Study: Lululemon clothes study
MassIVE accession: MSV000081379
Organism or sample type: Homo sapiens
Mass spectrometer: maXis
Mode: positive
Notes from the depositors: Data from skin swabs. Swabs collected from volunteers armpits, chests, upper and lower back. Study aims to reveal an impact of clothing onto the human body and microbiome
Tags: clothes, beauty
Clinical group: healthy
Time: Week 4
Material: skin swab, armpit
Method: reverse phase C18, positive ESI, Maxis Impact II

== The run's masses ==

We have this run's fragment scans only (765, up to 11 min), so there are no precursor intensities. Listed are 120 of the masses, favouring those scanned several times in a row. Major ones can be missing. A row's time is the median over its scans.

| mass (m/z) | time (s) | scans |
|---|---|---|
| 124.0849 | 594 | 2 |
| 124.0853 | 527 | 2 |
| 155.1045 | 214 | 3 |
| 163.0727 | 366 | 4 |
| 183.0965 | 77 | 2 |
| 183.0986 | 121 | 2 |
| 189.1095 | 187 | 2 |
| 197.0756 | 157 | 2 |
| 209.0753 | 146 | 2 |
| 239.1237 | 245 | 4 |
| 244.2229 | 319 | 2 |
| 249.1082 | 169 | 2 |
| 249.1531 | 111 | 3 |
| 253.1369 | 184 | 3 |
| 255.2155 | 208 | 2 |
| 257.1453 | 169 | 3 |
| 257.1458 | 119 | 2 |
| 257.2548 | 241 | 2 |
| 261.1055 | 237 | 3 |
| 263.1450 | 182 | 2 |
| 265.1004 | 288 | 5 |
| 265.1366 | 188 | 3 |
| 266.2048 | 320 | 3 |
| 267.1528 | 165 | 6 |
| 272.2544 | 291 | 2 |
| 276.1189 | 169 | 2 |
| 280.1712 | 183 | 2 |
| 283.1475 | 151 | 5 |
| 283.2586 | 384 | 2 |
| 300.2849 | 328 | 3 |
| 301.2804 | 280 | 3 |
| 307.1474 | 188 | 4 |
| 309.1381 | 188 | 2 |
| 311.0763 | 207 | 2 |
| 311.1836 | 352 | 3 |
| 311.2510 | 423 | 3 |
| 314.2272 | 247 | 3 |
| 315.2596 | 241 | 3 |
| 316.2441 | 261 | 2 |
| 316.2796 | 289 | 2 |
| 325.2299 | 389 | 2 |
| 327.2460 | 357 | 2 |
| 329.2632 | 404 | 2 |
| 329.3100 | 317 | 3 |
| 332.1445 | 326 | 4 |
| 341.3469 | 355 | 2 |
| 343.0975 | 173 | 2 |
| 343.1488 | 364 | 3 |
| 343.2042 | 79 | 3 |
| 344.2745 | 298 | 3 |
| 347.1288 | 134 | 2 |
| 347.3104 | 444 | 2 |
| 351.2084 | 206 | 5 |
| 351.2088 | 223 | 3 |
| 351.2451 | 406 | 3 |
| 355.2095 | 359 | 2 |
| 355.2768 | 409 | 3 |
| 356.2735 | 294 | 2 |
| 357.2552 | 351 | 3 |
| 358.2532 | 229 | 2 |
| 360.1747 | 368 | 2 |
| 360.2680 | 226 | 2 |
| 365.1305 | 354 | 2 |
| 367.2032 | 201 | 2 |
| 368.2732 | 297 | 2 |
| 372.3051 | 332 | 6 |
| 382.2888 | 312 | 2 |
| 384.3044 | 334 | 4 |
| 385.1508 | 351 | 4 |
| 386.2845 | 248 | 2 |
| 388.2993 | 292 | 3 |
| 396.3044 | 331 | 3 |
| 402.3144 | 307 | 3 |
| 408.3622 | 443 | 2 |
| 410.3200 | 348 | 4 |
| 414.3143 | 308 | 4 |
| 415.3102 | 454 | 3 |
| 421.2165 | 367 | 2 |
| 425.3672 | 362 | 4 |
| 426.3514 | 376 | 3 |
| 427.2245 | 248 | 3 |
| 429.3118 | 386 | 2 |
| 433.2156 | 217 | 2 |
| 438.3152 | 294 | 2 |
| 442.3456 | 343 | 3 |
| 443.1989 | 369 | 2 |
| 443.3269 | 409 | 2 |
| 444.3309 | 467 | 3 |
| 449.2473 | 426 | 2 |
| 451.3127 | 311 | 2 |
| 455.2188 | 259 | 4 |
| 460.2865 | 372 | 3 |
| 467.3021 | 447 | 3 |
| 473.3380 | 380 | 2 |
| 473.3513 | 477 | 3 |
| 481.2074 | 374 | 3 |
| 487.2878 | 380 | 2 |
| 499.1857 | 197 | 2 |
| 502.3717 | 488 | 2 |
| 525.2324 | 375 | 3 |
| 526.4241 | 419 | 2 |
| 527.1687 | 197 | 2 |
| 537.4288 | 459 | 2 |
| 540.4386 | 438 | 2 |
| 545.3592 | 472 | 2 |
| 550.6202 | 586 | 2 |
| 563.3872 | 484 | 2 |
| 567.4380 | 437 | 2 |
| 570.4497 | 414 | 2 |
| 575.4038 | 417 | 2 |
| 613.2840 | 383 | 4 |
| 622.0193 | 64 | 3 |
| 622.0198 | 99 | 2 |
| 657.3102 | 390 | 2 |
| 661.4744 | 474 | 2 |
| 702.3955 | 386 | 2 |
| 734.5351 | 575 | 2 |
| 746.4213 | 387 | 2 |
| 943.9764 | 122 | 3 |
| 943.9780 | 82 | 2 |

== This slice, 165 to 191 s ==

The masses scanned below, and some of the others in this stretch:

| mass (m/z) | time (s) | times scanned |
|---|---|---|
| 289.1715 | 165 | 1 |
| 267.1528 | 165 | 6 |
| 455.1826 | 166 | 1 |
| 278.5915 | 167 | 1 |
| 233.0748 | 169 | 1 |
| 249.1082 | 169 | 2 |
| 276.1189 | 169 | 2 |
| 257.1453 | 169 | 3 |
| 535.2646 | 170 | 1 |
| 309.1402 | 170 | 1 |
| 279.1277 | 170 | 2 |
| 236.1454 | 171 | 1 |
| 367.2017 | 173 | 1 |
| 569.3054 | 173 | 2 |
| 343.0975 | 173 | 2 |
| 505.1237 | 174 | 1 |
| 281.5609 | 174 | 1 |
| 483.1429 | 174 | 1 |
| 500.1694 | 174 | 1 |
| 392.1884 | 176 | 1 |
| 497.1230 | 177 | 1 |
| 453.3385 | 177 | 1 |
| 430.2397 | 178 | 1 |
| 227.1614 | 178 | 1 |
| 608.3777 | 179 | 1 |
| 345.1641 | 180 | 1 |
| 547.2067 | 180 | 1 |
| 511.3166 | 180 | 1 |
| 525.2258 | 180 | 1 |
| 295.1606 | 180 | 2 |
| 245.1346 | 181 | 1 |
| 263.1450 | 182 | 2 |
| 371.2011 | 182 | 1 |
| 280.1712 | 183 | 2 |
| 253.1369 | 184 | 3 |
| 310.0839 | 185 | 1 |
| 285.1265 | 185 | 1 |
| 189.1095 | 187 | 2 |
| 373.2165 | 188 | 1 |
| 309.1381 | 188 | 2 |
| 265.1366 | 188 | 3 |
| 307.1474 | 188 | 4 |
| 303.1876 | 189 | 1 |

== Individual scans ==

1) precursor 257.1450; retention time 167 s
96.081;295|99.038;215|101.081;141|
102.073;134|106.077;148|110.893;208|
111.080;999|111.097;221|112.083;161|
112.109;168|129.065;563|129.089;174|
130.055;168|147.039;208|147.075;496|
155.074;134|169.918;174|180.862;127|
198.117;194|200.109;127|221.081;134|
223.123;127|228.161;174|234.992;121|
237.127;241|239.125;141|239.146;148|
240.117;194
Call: Losses from the precursor: NH3 to 240.117. Small ions: 147.075 C5H11N2O3+.

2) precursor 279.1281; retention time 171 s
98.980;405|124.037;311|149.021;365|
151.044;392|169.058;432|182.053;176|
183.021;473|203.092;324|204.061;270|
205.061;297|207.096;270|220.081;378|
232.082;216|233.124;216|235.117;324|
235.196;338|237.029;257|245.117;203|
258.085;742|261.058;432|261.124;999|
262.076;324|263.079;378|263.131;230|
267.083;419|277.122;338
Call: Best ion formula, uncertain: C12H20N2NaO4+. This scan alone may not settle the call.

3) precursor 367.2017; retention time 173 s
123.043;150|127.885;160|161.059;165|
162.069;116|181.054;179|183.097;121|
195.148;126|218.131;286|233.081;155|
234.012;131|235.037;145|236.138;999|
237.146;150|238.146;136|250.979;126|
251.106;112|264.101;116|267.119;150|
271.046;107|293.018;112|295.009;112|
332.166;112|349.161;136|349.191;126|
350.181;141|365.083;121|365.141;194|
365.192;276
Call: Best ion formula, uncertain: C22H27N2O3+.
Annotated peaks:
349.191: C22H25N2O2+ (loss of H2O)
332.166: C22H22NO2+ (loss of H2O + NH3)
267.119: C21H15+
264.101: C17H14NO2+ (loss of C5H13NO)
251.106: C17H15O2+ (loss of C5H12N2O)
237.146: C14H21O3+ (loss of C8H6N2)
195.148: C11H19N2O+ (loss of C11H8O2)
161.059: C10H9O2+
123.043: C7H7O2+

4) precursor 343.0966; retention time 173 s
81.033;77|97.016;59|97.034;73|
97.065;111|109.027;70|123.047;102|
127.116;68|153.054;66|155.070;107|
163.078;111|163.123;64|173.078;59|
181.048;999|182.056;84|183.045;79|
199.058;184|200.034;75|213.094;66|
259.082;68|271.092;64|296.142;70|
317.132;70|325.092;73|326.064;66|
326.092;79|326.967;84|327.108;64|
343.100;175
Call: Tentative formulas, best first: C14H19N2O6S+, score 0.12.

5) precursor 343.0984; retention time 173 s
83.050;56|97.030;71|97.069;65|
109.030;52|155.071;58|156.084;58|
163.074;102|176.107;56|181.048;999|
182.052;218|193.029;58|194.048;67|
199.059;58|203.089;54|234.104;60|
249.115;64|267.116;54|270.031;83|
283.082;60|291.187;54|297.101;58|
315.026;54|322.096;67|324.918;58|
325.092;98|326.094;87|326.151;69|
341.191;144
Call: Best ion formula, uncertain: C15H19O9+. This scan alone may not settle the call.
Annotated peaks:
325.092: C15H17O8+ (loss of H2O)
283.082: C13H15O7+ (loss of C2H4O2)
203.089: C9H15O5+ (loss of C6H4O4)
199.059: C9H11O5+ (loss of C6H8O4)
181.048: C9H9O4+ (loss of C6H10O5)
163.074: C10H11O2+ (loss of C5H8O7)
155.071: C8H11O3+ (loss of C7H8O6)
109.030: C6H5O2+
97.030: C5H5O2+
83.050: C5H7O+

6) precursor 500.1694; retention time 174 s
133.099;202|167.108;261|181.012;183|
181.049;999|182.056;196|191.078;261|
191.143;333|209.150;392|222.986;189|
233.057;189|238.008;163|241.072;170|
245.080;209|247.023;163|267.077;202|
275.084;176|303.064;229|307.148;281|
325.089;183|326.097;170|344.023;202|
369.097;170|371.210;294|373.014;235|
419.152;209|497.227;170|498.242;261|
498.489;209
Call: Best ion formula, uncertain: C22H30NO12+. This scan alone may not settle the call.
Annotated peaks:
419.152: C18H27O11+ (loss of C4H3NO)
369.097: C20H17O7+
344.023: C12H10NO11+ (loss of C10H20O)
325.089: C15H17O8+ (loss of C7H13NO4)
247.023: C12H7O6+
245.080: C14H13O4+
241.072: C11H13O6+
191.143: C13H19O+
181.049: C9H9O4+
181.012: C8H5O5+
167.108: C10H15O2+

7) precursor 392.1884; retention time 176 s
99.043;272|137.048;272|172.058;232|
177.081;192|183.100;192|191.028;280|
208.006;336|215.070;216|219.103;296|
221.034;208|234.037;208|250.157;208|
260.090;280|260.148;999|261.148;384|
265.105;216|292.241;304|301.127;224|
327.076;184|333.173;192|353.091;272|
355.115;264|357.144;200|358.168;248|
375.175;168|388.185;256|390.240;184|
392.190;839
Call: Ion C18H26N5O5+, likely [M+H]+ of C18H25N5O5; structure open. Likely class: Purine nucleosides. This scan alone may not settle the call.
Chance of each structure for C18H25N5O5 [M+H]+:
CCCCCC(O)c1cnc2c3ncn(C4OC(CO)C(O)C4O)c3ncn12 (in silico), p=16%
CCCCCC(O)C#Cc1nc(N)c2ncn(C3OC(CO)C(O)C3O)c2n1, p=9%
none of these, p=75%
Annotated peaks:
392.190: C18H26N5O5+ precursor
301.127: C15H17N4O3+ (loss of C3H9NO2)
265.105: C14H17O5+ (loss of C4H9N5)
250.157: C13H20N3O2+ (loss of C5H6N2O3)
219.103: C13H15O3+ (loss of C5H11N5O2)
215.070: C13H11O3+ (loss of C5H15N5O2)
99.043: C5H7O2+

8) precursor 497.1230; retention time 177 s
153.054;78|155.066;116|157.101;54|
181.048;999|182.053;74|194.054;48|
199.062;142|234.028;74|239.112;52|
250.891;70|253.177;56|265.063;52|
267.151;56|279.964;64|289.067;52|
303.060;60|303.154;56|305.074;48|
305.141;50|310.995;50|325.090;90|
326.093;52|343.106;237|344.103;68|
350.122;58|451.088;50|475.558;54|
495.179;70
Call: [M+H]+ of C22H24O13; a weak lead is COc1cc(C(=O)OCC2OC(Oc3cc(C(=O)O)ccc3O)C(O)C(O)C2O)cc(OC)c1O or something close to it. Likely class: Tannins. This scan alone may not settle the call.
Annotated peaks:
451.088: C20H19O12+ (loss of C2H6O)
343.106: C15H19O9+ (loss of C7H6O4)
325.090: C15H17O8+ (loss of C7H8O5)
305.141: C17H21O5+ (loss of C5H4O8)
305.074: C8H17O12+ (loss of C14H8O)
199.062: C9H11O5+
181.048: C9H9O4+
157.101: C12H13+
153.054: C8H9O3+

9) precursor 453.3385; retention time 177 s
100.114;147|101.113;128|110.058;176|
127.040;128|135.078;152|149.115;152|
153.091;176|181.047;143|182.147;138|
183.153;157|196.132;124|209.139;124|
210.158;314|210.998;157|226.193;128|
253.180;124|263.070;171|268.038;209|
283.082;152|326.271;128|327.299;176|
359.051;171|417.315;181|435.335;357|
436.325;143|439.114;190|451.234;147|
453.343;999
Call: Best ion formula, uncertain: C24H45N4O4+. This scan alone may not settle the call.

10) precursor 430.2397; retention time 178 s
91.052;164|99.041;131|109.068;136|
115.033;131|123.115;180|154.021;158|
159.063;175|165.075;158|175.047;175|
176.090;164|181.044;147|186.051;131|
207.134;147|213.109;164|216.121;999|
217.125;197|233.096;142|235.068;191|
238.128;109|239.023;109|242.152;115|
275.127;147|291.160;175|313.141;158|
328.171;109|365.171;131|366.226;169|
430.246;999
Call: [M+H]+ of C21H35NO8; best candidate, uncertain: COC(=O)CCC(=O)OCCN1C(C)(C)CC(OC(=O)CCC(=O)OC)CC1(C)C. This scan alone may not settle the call.
Chance of each structure for C21H35NO8 [M+H]+:
COC(=O)CCC(=O)OCCN1C(C)(C)CC(OC(=O)CCC(=O)OC)CC1(C)C, p=58%
none of these, p=42%
Annotated peaks:
430.246: C21H36NO8+ precursor
366.226: C20H32NO5+ (loss of CH2O2 + H2O)
313.141: C19H21O4+
238.128: C9H20NO6+ (loss of C12H16O2)
233.096: C17H13O+
216.121: C10H18NO4+
176.090: C7H14NO4+
165.075: C6H13O5+

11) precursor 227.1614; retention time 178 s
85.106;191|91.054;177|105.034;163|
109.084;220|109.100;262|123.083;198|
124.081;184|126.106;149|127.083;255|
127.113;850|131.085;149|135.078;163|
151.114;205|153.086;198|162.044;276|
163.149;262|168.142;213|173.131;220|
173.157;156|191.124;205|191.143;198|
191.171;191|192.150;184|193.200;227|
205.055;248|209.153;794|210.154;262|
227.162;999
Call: Ion C13H23O3+, likely [M+H]+ of C13H22O3; structure open. This scan alone may not settle the call.
Annotated peaks:
227.162: C13H23O3+ precursor
209.153: C13H21O2+ (loss of H2O)
191.143: C13H19O+ (loss of 2 H2O)
173.131: C13H17+ (loss of 3 H2O)
163.149: C12H19+ (loss of CH2O2 + H2O)
151.114: C10H15O+ (loss of C3H8O2)
131.085: C10H11+
127.113: C8H15O+ (loss of C5H8O2)
109.100: C8H13+ (loss of C5H10O3)
105.034: C7H5O+
91.054: C7H7+

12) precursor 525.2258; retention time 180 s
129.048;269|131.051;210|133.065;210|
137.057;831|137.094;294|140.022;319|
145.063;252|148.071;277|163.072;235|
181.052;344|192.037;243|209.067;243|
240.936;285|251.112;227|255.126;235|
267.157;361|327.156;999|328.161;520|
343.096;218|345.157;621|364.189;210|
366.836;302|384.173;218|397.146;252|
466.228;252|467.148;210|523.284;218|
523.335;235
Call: Best ion formula, uncertain: C26H37O11+. This scan alone may not settle the call. Much of the strong signal is not assigned to this ion.

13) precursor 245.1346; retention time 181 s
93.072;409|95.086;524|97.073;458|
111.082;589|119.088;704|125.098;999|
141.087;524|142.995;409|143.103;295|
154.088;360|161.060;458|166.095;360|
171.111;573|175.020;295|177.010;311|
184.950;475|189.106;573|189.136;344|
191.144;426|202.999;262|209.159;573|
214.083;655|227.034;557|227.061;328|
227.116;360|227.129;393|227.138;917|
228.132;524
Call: Losses from the precursor: HCl to 209.159. Small ions: 154.088 C8H12NO2+, 125.098 C8H13O+, 95.086 C7H11+, 93.072 C7H9+.

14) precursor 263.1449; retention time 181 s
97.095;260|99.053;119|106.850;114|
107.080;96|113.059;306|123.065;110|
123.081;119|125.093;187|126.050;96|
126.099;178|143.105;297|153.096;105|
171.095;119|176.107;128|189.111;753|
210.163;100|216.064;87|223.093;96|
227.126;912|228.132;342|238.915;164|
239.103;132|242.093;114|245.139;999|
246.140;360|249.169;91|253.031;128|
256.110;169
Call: Losses from the precursor: 2 H2O to 227.126. Small ions: 107.080 C3H11N2O2+.

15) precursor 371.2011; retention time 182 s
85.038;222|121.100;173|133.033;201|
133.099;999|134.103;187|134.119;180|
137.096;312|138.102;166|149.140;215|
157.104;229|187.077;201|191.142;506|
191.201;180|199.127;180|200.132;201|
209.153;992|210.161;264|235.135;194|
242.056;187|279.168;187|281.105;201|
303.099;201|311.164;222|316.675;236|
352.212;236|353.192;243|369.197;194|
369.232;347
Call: Losses from the precursor: H2O to 353.192. Small ions: 149.140 C5H17N4O+, 134.119 C6H16NO2+.

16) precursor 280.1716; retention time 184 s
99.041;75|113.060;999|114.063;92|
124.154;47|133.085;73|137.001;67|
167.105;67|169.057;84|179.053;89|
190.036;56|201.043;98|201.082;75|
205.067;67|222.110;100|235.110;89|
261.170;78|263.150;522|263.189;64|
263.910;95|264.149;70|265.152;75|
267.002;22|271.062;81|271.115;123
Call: Best ion formula, uncertain: C12H26NO6+. This scan alone may not settle the call.
Annotated peaks:
263.150: C12H23O6+ (loss of NH3)
179.053: C6H11O6+ (loss of C6H15N)
167.105: C10H15O2+
133.085: C6H13O3+ (loss of C6H13NO3)
113.060: C6H9O2+

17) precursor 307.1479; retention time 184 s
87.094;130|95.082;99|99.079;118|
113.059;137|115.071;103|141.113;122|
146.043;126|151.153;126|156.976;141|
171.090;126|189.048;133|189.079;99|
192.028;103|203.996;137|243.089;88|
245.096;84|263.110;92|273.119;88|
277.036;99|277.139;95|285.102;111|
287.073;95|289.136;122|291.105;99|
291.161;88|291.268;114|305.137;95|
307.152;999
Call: Best ion formula, uncertain: C15H24NaO5+. This ion alone may not settle the call. Much of the strong signal is not assigned to this ion.

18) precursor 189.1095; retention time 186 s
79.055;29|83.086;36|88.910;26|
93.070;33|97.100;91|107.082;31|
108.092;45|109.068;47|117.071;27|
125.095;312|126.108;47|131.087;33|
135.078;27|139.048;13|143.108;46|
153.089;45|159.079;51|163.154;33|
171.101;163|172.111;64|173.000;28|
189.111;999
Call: [M+H]+ of C9H16O4; best candidate, uncertain: Azelaic acid, O=C(O)CCCCCCCC(=O)O. Likely class: Fatty Acyls.
Chance of each structure for C9H16O4 [M+H]+:
Azelaic acid, O=C(O)CCCCCCCC(=O)O, p=65%
none of these, p=35%
Annotated peaks:
189.111: C9H17O4+ precursor
171.101: C9H15O3+ (loss of H2O)
143.108: C8H15O2+ (loss of CH2O2)
125.095: C8H13O+ (loss of CH2O2 + H2O)
117.071: C9H9+
97.100: C7H13+ (loss of C2H4O4)
93.070: C7H9+
83.086: C6H11+ (loss of C3H6O4)
79.055: C6H7+

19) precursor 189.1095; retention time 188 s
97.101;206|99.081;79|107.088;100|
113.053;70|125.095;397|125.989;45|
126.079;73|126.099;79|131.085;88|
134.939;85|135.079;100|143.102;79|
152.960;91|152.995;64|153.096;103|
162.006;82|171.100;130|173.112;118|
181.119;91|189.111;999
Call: Composition C9H17O4+; not identified further. This scan alone may not settle the call.

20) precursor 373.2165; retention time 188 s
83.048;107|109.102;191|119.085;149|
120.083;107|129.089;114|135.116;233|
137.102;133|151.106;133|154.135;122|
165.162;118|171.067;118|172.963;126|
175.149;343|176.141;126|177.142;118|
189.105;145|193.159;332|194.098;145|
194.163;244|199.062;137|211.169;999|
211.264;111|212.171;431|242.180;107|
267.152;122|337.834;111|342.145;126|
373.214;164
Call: Best ion formula, uncertain: C19H31O7+. The selected precursor is its M+2 isotope peak.

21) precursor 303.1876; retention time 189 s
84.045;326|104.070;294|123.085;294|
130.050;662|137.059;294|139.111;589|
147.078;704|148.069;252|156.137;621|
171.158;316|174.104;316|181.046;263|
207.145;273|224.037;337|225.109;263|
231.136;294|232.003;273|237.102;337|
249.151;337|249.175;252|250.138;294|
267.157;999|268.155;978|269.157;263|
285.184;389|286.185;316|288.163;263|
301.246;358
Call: Ion C14H27N2O5+, likely [M+H]+ of C14H26N2O5; structure open. Likely class: Carboxylic acids and derivatives. This scan alone may not settle the call.
Chance of each structure for C14H26N2O5 [M+H]+:
3-hydroxynonanoyl glutamine, CCCCCCC(O)CC(=O)NC(CCC(N)=O)C(=O)O (in silico), p=11%
CCCCCC(C)(O)CC(=O)NC(CCC(N)=O)C(=O)O, p=4%
none of these, p=85%
Annotated peaks:
285.184: C14H25N2O4+ (loss of H2O)
268.155: C14H22NO4+ (loss of H2O + NH3)
231.136: C10H19N2O4+ (loss of C4H8O)
156.137: C9H18NO+ (loss of C5H9NO4)
147.078: C5H11N2O3+ (loss of C9H16O2)
139.111: C9H15O+ (loss of C5H12N2O4)
137.059: C8H9O2+
130.050: C5H8NO3+ (loss of C9H19NO2)
104.070: C4H10NO2+ (loss of C10H17NO3)
84.045: C4H6NO+

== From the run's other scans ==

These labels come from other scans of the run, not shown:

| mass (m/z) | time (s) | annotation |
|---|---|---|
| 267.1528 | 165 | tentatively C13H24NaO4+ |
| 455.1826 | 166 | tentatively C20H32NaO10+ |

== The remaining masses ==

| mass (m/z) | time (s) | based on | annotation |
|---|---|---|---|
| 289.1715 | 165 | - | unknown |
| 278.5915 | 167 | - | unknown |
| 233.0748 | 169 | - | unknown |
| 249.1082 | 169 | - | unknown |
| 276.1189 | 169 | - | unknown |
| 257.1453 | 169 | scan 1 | unknown |
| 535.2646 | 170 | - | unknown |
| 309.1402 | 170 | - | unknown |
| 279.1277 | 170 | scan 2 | tentatively C12H20N2NaO4+ |
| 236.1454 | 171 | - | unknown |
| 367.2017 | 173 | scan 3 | tentatively C22H27N2O3+ |
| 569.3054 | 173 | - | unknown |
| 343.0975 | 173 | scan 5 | tentatively C15H19O9+ |
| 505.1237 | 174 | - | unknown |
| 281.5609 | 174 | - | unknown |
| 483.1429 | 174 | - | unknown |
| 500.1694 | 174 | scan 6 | tentatively C22H30NO12+ |
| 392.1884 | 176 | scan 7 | probably C18H25N5O5 [M+H]+ |
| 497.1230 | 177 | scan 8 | tentatively COc1cc(C(=O)OCC2OC(Oc3cc(C(=O)O)ccc3O)C(O)C(O)C2O)cc(OC)c1O or an isomer, C22H24O13 [M+H]+ |
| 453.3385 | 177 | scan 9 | tentatively C24H45N4O4+ |
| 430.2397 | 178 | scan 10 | tentatively COC(=O)CCC(=O)OCCN1C(C)(C)CC(OC(=O)CCC(=O)OC)CC1(C)C, C21H35NO8 [M+H]+, usually a lab contaminant |
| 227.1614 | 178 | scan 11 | probably C13H22O3 [M+H]+ |
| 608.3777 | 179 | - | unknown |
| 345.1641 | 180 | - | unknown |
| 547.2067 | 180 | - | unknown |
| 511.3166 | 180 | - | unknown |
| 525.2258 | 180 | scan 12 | tentatively C26H37O11+ (the spectrum may be mixed) |
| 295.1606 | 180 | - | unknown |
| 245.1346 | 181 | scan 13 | unknown |
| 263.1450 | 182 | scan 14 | unknown |
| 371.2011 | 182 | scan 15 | unknown |
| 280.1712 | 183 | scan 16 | tentatively C12H26NO6+ |
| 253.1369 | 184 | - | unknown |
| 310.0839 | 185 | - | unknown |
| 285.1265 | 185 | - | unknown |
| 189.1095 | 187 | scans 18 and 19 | tentatively Azelaic acid, C9H16O4 [M+H]+ |
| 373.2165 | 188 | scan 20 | perhaps an isotope peak of C19H31O7+ |
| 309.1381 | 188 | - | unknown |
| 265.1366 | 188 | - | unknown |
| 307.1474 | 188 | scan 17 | tentatively C15H24NaO5+ (the spectrum may be mixed) |
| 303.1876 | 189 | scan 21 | probably C14H26N2O5 [M+H]+ |